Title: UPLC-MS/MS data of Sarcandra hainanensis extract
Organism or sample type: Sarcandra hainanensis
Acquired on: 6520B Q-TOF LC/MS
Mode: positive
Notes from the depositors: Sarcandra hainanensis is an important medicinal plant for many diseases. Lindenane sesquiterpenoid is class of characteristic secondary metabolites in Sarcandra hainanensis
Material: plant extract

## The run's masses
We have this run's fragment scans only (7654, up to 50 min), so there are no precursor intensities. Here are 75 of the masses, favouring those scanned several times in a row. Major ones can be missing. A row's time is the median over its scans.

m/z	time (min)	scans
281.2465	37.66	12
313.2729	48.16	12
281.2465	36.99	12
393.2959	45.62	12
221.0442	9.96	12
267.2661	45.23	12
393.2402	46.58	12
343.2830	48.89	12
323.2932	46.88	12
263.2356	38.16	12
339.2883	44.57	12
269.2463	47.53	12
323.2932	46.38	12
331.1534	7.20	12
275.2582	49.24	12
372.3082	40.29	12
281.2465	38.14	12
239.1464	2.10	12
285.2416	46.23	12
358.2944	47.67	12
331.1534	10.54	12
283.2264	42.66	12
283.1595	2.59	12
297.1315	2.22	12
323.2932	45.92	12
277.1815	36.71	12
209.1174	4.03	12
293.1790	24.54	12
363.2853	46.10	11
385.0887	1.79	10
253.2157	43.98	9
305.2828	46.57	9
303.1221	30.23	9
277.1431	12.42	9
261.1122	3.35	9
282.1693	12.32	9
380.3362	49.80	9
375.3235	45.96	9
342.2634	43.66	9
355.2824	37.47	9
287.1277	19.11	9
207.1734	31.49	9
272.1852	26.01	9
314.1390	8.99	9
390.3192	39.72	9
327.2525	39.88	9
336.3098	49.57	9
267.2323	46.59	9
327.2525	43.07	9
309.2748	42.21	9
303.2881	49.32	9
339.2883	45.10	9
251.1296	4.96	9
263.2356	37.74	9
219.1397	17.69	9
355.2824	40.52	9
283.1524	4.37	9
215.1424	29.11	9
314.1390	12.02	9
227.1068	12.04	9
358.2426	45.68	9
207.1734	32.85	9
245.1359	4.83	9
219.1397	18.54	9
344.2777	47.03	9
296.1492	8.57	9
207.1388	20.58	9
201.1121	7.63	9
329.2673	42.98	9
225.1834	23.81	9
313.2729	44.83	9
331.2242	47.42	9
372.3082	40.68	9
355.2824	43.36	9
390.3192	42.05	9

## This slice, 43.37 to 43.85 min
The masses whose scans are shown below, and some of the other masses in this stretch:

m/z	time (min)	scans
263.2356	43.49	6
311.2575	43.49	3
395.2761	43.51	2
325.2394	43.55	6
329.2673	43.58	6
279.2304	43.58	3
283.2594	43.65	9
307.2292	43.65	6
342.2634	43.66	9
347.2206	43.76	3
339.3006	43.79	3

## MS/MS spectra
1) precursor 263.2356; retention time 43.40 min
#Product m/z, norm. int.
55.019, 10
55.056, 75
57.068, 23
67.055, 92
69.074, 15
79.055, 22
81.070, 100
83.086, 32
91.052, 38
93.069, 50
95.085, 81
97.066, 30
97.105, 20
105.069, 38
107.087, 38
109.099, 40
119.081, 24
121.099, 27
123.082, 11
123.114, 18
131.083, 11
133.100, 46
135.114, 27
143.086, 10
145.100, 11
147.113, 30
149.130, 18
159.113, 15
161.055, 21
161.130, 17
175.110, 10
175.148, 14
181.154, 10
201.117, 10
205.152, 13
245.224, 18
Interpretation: Ion formula C18H31O+; adduct and structure open. May be an in-source fragment. Estimated probability 0.99.
Fragment ions: m/z 55.019 C3H3O+; m/z 57.068 C4H9+; m/z 67.055 C5H7+; m/z 79.055 C6H7+; m/z 81.070 C6H9+; m/z 83.086 C6H11+; m/z 91.052 C7H7+; m/z 93.069 C7H9+; m/z 95.085 C7H11+; m/z 105.069 C8H9+; m/z 109.099 C8H13+; m/z 175.148 C13H19+ loss of C5H12O; m/z 245.224 C18H29+ loss of H2O

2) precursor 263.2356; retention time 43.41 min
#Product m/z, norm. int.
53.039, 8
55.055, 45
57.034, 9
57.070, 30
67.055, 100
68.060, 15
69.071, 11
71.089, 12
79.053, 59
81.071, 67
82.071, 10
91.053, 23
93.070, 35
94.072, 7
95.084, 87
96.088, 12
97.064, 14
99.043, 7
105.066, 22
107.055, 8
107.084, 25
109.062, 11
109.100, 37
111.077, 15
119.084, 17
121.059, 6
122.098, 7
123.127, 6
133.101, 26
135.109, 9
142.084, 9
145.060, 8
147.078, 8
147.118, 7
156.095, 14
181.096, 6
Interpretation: Ion formula C18H31O+; adduct and structure open. May be an in-source fragment. Estimated probability 1.00.
Fragment ions: m/z 53.039 C4H5+; m/z 55.055 C4H7+; m/z 57.034 C3H5O+; m/z 57.070 C4H9+; m/z 67.055 C5H7+; m/z 69.071 C5H9+; m/z 79.053 C6H7+; m/z 91.053 C7H7+; m/z 93.070 C7H9+; m/z 95.084 C7H11+; m/z 97.064 C6H9O+; m/z 107.084 C8H11+; m/z 109.100 C8H13+; m/z 119.084 C9H11+

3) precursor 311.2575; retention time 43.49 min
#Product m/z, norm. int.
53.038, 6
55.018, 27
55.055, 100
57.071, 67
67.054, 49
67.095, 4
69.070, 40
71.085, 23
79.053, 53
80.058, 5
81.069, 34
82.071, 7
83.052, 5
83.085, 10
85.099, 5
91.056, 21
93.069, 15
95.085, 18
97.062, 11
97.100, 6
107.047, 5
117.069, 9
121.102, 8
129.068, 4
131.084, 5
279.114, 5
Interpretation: Tentatively the lipid FA 18:2;O methyl ester (C19H34O3, [M+H]+). Estimated probability 0.51.
Fragment ions: m/z 53.038 C4H5+; m/z 55.018 C3H3O+; m/z 55.055 C4H7+; m/z 57.071 C4H9+; m/z 67.054 C5H7+; m/z 69.070 C5H9+; m/z 71.085 C5H11+; m/z 79.053 C6H7+; m/z 81.069 C6H9+; m/z 83.085 C6H11+; m/z 93.069 C7H9+; m/z 95.085 C7H11+; m/z 97.100 C7H13+; m/z 117.069 C9H9+

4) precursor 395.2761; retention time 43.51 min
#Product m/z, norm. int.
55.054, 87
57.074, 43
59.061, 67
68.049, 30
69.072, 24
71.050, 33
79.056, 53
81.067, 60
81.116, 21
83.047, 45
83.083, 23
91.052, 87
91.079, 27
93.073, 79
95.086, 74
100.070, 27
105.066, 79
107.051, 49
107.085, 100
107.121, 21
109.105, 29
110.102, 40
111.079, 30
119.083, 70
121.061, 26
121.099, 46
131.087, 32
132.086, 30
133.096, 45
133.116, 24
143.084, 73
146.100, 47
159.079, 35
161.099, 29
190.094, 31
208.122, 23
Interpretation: Ion formula C23H39O5+; adduct and structure open. Much of the strong signal is not assigned to this ion.

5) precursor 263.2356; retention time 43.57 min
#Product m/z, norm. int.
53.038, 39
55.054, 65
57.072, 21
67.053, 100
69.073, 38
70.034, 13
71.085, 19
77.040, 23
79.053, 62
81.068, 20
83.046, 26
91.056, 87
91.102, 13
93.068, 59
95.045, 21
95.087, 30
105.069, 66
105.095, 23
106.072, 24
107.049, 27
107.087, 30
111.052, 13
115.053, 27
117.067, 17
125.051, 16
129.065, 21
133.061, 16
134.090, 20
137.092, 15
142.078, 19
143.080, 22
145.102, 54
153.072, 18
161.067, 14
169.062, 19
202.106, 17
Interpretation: Ion formula C18H31O+; adduct and structure open. Much of the strong signal is not assigned to this ion.

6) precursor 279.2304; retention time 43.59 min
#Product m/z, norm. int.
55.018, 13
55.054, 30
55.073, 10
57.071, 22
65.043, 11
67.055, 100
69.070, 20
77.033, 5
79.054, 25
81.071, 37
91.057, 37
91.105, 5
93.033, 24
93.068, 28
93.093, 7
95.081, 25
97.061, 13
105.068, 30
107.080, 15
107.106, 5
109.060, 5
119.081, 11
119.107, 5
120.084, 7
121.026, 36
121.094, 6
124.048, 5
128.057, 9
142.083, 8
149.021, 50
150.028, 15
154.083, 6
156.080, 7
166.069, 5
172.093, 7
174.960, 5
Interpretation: Ion formula C18H31O2+; adduct and structure open. Much of the strong signal is not assigned to this ion.

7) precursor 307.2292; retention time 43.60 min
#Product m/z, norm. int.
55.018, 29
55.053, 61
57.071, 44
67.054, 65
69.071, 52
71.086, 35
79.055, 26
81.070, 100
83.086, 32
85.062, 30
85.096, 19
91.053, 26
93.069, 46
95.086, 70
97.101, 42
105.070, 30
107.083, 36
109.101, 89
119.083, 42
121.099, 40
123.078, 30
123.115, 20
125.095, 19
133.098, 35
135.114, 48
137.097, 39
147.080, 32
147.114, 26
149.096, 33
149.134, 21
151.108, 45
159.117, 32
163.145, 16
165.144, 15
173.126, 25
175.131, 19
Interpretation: Ranked ion formulas (unconfirmed): C16H35O3S+, score 0.69. If right, neutral C16H34O3S, [M+H]+. Assuming C16H35O3S+: assigned ions: 175.131 C9H19O3+, 137.097 C9H13O+, 125.095 C8H13O+, 123.115 C9H15+, 109.101 C8H13+, 105.070 C8H9+, 97.101 C7H13+, 95.086 C7H11+, 93.069 C7H9+, 91.053 C7H7+, 83.086 C6H11+, 81.070 C6H9+, 79.055 C6H7+, 71.086 C5H11+, 69.071 C5H9+, 67.054 C5H7+, 57.071 C4H9+, 55.053 C4H7+, 55.018 C3H3O+.

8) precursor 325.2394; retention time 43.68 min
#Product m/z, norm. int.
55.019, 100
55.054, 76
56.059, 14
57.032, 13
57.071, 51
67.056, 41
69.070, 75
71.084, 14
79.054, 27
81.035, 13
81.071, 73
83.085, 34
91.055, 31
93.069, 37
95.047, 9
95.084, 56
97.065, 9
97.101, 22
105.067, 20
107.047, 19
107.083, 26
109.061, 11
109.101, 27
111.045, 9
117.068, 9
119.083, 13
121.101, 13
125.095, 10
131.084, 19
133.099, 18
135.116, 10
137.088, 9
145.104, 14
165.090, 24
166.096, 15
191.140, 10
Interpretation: Ion formula C19H33O4+; adduct and structure open. Estimated probability 0.99.
Fragment ions: m/z 55.019 C3H3O+; m/z 55.054 C4H7+; m/z 57.032 C3H5O+; m/z 57.071 C4H9+; m/z 69.070 C5H9+; m/z 71.084 C5H11+; m/z 79.054 C6H7+; m/z 81.071 C6H9+; m/z 83.085 C6H11+; m/z 91.055 C7H7+; m/z 93.069 C7H9+; m/z 95.047 C6H7O+; m/z 95.084 C7H11+; m/z 97.065 C6H9O+; m/z 97.101 C7H13+; m/z 107.047 C7H7O+; m/z 109.101 C8H13+; m/z 111.045 C6H7O2+; m/z 117.068 C9H9+; m/z 125.095 C8H13O+; m/z 135.116 C10H15+; m/z 165.090 C10H13O2+

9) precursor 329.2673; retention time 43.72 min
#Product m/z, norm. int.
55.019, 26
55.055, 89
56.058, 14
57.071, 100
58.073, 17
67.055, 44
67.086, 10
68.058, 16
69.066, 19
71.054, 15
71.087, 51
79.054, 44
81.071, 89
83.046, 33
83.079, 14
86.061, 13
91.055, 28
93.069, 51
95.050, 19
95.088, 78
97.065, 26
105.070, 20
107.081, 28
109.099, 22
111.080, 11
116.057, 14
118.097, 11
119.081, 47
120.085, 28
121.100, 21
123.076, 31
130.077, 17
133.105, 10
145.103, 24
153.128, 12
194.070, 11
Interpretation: Likely formula C19H36O4 ([M+H]+, ion C19H37O4+). Estimated probability 0.86.
Fragment ions: m/z 55.019 C3H3O+; m/z 55.055 C4H7+; m/z 57.071 C4H9+; m/z 67.055 C5H7+; m/z 79.054 C6H7+; m/z 81.071 C6H9+; m/z 91.055 C7H7+; m/z 93.069 C7H9+; m/z 95.050 C6H7O+; m/z 97.065 C6H9O+; m/z 105.070 C8H9+; m/z 111.080 C7H11O+

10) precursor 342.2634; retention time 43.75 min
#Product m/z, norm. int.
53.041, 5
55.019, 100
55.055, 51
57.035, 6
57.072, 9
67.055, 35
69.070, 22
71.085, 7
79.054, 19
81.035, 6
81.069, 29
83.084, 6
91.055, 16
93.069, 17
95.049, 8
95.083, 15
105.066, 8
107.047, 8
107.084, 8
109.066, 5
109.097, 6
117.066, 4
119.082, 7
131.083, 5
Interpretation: Likely formula C19H32O4 ([M+NH4]+, ion C19H36NO4+). Estimated probability 0.89.
Fragment ions: m/z 55.019 C3H3O+; m/z 55.055 C4H7+; m/z 57.035 C3H5O+; m/z 67.055 C5H7+; m/z 69.070 C5H9+; m/z 71.085 C5H11+; m/z 79.054 C6H7+; m/z 81.069 C6H9+; m/z 83.084 C6H11+; m/z 91.055 C7H7+; m/z 93.069 C7H9+; m/z 95.049 C6H7O+; m/z 107.084 C8H11+

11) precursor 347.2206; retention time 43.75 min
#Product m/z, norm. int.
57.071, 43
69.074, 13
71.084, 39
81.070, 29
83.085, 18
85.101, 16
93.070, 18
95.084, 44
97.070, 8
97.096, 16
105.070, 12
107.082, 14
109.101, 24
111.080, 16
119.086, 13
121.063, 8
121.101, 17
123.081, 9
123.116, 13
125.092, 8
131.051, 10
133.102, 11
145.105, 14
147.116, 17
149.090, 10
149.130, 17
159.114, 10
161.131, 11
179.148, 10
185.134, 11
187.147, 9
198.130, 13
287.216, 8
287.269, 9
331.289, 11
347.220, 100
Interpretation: Likely formula C19H32O4 ([M+Na]+, ion C19H32NaO4+). Another ion of the same compound would help confirm this. Estimated probability 0.89.
Fragment ions: m/z 57.071 C4H9+; m/z 71.084 C5H11+; m/z 81.070 C6H9+; m/z 83.085 C6H11+; m/z 85.101 C6H13+; m/z 93.070 C7H9+; m/z 95.084 C7H11+; m/z 105.070 C8H9+; m/z 109.101 C8H13+; m/z 111.080 C7H11O+; m/z 119.086 C9H11+; m/z 121.063 C6H10NaO+; m/z 123.081 C8H11O+; m/z 123.116 C9H15+; m/z 125.092 C6H14NaO+; m/z 147.116 C11H15+; m/z 187.147 C14H19+; m/z 347.220 precursor

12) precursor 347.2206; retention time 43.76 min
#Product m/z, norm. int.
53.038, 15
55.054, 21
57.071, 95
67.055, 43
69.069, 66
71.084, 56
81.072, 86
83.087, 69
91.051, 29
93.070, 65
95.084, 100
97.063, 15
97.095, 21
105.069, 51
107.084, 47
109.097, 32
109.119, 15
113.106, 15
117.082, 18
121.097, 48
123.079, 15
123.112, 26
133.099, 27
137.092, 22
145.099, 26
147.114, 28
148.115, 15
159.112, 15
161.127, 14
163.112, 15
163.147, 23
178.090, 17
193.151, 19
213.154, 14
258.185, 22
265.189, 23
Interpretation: Ion formula C21H31O4+; adduct and structure open.

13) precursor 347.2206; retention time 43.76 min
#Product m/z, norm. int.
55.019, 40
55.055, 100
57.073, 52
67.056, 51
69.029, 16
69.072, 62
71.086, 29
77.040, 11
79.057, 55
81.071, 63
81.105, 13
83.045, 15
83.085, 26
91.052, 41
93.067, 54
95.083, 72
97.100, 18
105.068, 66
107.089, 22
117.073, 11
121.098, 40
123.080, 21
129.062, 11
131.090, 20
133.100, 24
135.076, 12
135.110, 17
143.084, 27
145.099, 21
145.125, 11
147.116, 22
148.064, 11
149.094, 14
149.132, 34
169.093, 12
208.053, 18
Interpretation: Likely formula C19H32O4 ([M+Na]+, ion C19H32NaO4+). Another ion of the same compound would help confirm this. Estimated probability 0.81.
Fragment ions: m/z 55.019 C3H3O+; m/z 55.055 C4H7+; m/z 71.086 C5H11+; m/z 83.085 C6H11+; m/z 97.100 C7H13+; m/z 123.080 C8H11O+; m/z 147.116 C11H15+; m/z 149.132 C11H17+

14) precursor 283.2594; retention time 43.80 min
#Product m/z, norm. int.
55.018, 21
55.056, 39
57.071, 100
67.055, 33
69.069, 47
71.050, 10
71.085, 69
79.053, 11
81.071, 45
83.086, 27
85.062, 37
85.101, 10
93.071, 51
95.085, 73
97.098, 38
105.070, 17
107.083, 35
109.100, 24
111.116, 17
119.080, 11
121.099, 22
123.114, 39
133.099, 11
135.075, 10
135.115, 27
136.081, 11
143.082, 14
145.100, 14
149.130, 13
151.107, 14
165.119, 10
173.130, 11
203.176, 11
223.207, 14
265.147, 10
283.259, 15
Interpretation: Tentative composition C18H35O2+. Estimated probability 0.77.
Fragment ions: m/z 55.018 C3H3O+; m/z 55.056 C4H7+; m/z 69.069 C5H9+; m/z 71.050 C4H7O+; m/z 71.085 C5H11+; m/z 79.053 C6H7+; m/z 81.071 C6H9+; m/z 83.086 C6H11+; m/z 85.101 C6H13+; m/z 93.071 C7H9+; m/z 95.085 C7H11+; m/z 105.070 C8H9+; m/z 109.100 C8H13+; m/z 111.116 C8H15+; m/z 135.115 C10H15+; m/z 283.259 precursor

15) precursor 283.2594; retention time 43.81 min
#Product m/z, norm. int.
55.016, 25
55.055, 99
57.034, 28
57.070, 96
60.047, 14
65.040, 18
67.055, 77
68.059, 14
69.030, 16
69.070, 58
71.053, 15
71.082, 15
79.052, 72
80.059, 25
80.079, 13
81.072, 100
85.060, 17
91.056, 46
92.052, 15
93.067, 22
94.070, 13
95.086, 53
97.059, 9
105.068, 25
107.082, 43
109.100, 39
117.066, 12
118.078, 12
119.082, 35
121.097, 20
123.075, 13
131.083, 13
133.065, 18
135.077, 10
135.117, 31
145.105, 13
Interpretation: Tentative composition C18H35O2+. Much of the strong signal is not assigned to this ion.

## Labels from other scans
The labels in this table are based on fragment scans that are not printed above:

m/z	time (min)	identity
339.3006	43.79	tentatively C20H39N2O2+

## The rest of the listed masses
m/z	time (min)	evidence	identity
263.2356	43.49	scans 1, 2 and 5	C18H31O+
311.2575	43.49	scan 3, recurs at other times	tentatively FA 18:2;O methyl ester, C19H34O3 [M+H]+ (perhaps background, or a peak's tail)
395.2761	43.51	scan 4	probably C23H39O5+ (the spectrum may be mixed)
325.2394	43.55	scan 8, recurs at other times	C19H33O4+ (perhaps background, or a peak's tail)
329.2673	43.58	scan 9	probably C19H36O4 [M+H]+
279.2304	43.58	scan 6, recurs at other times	probably C18H31O2+ (the spectrum may be mixed) (perhaps background, or a peak's tail)
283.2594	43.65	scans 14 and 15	tentatively C18H35O2+
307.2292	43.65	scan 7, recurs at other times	no label (perhaps background, or a peak's tail)
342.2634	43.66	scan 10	probably C19H32O4 [M+NH4]+
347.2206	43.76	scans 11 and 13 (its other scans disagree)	probably C19H32O4 [M+Na]+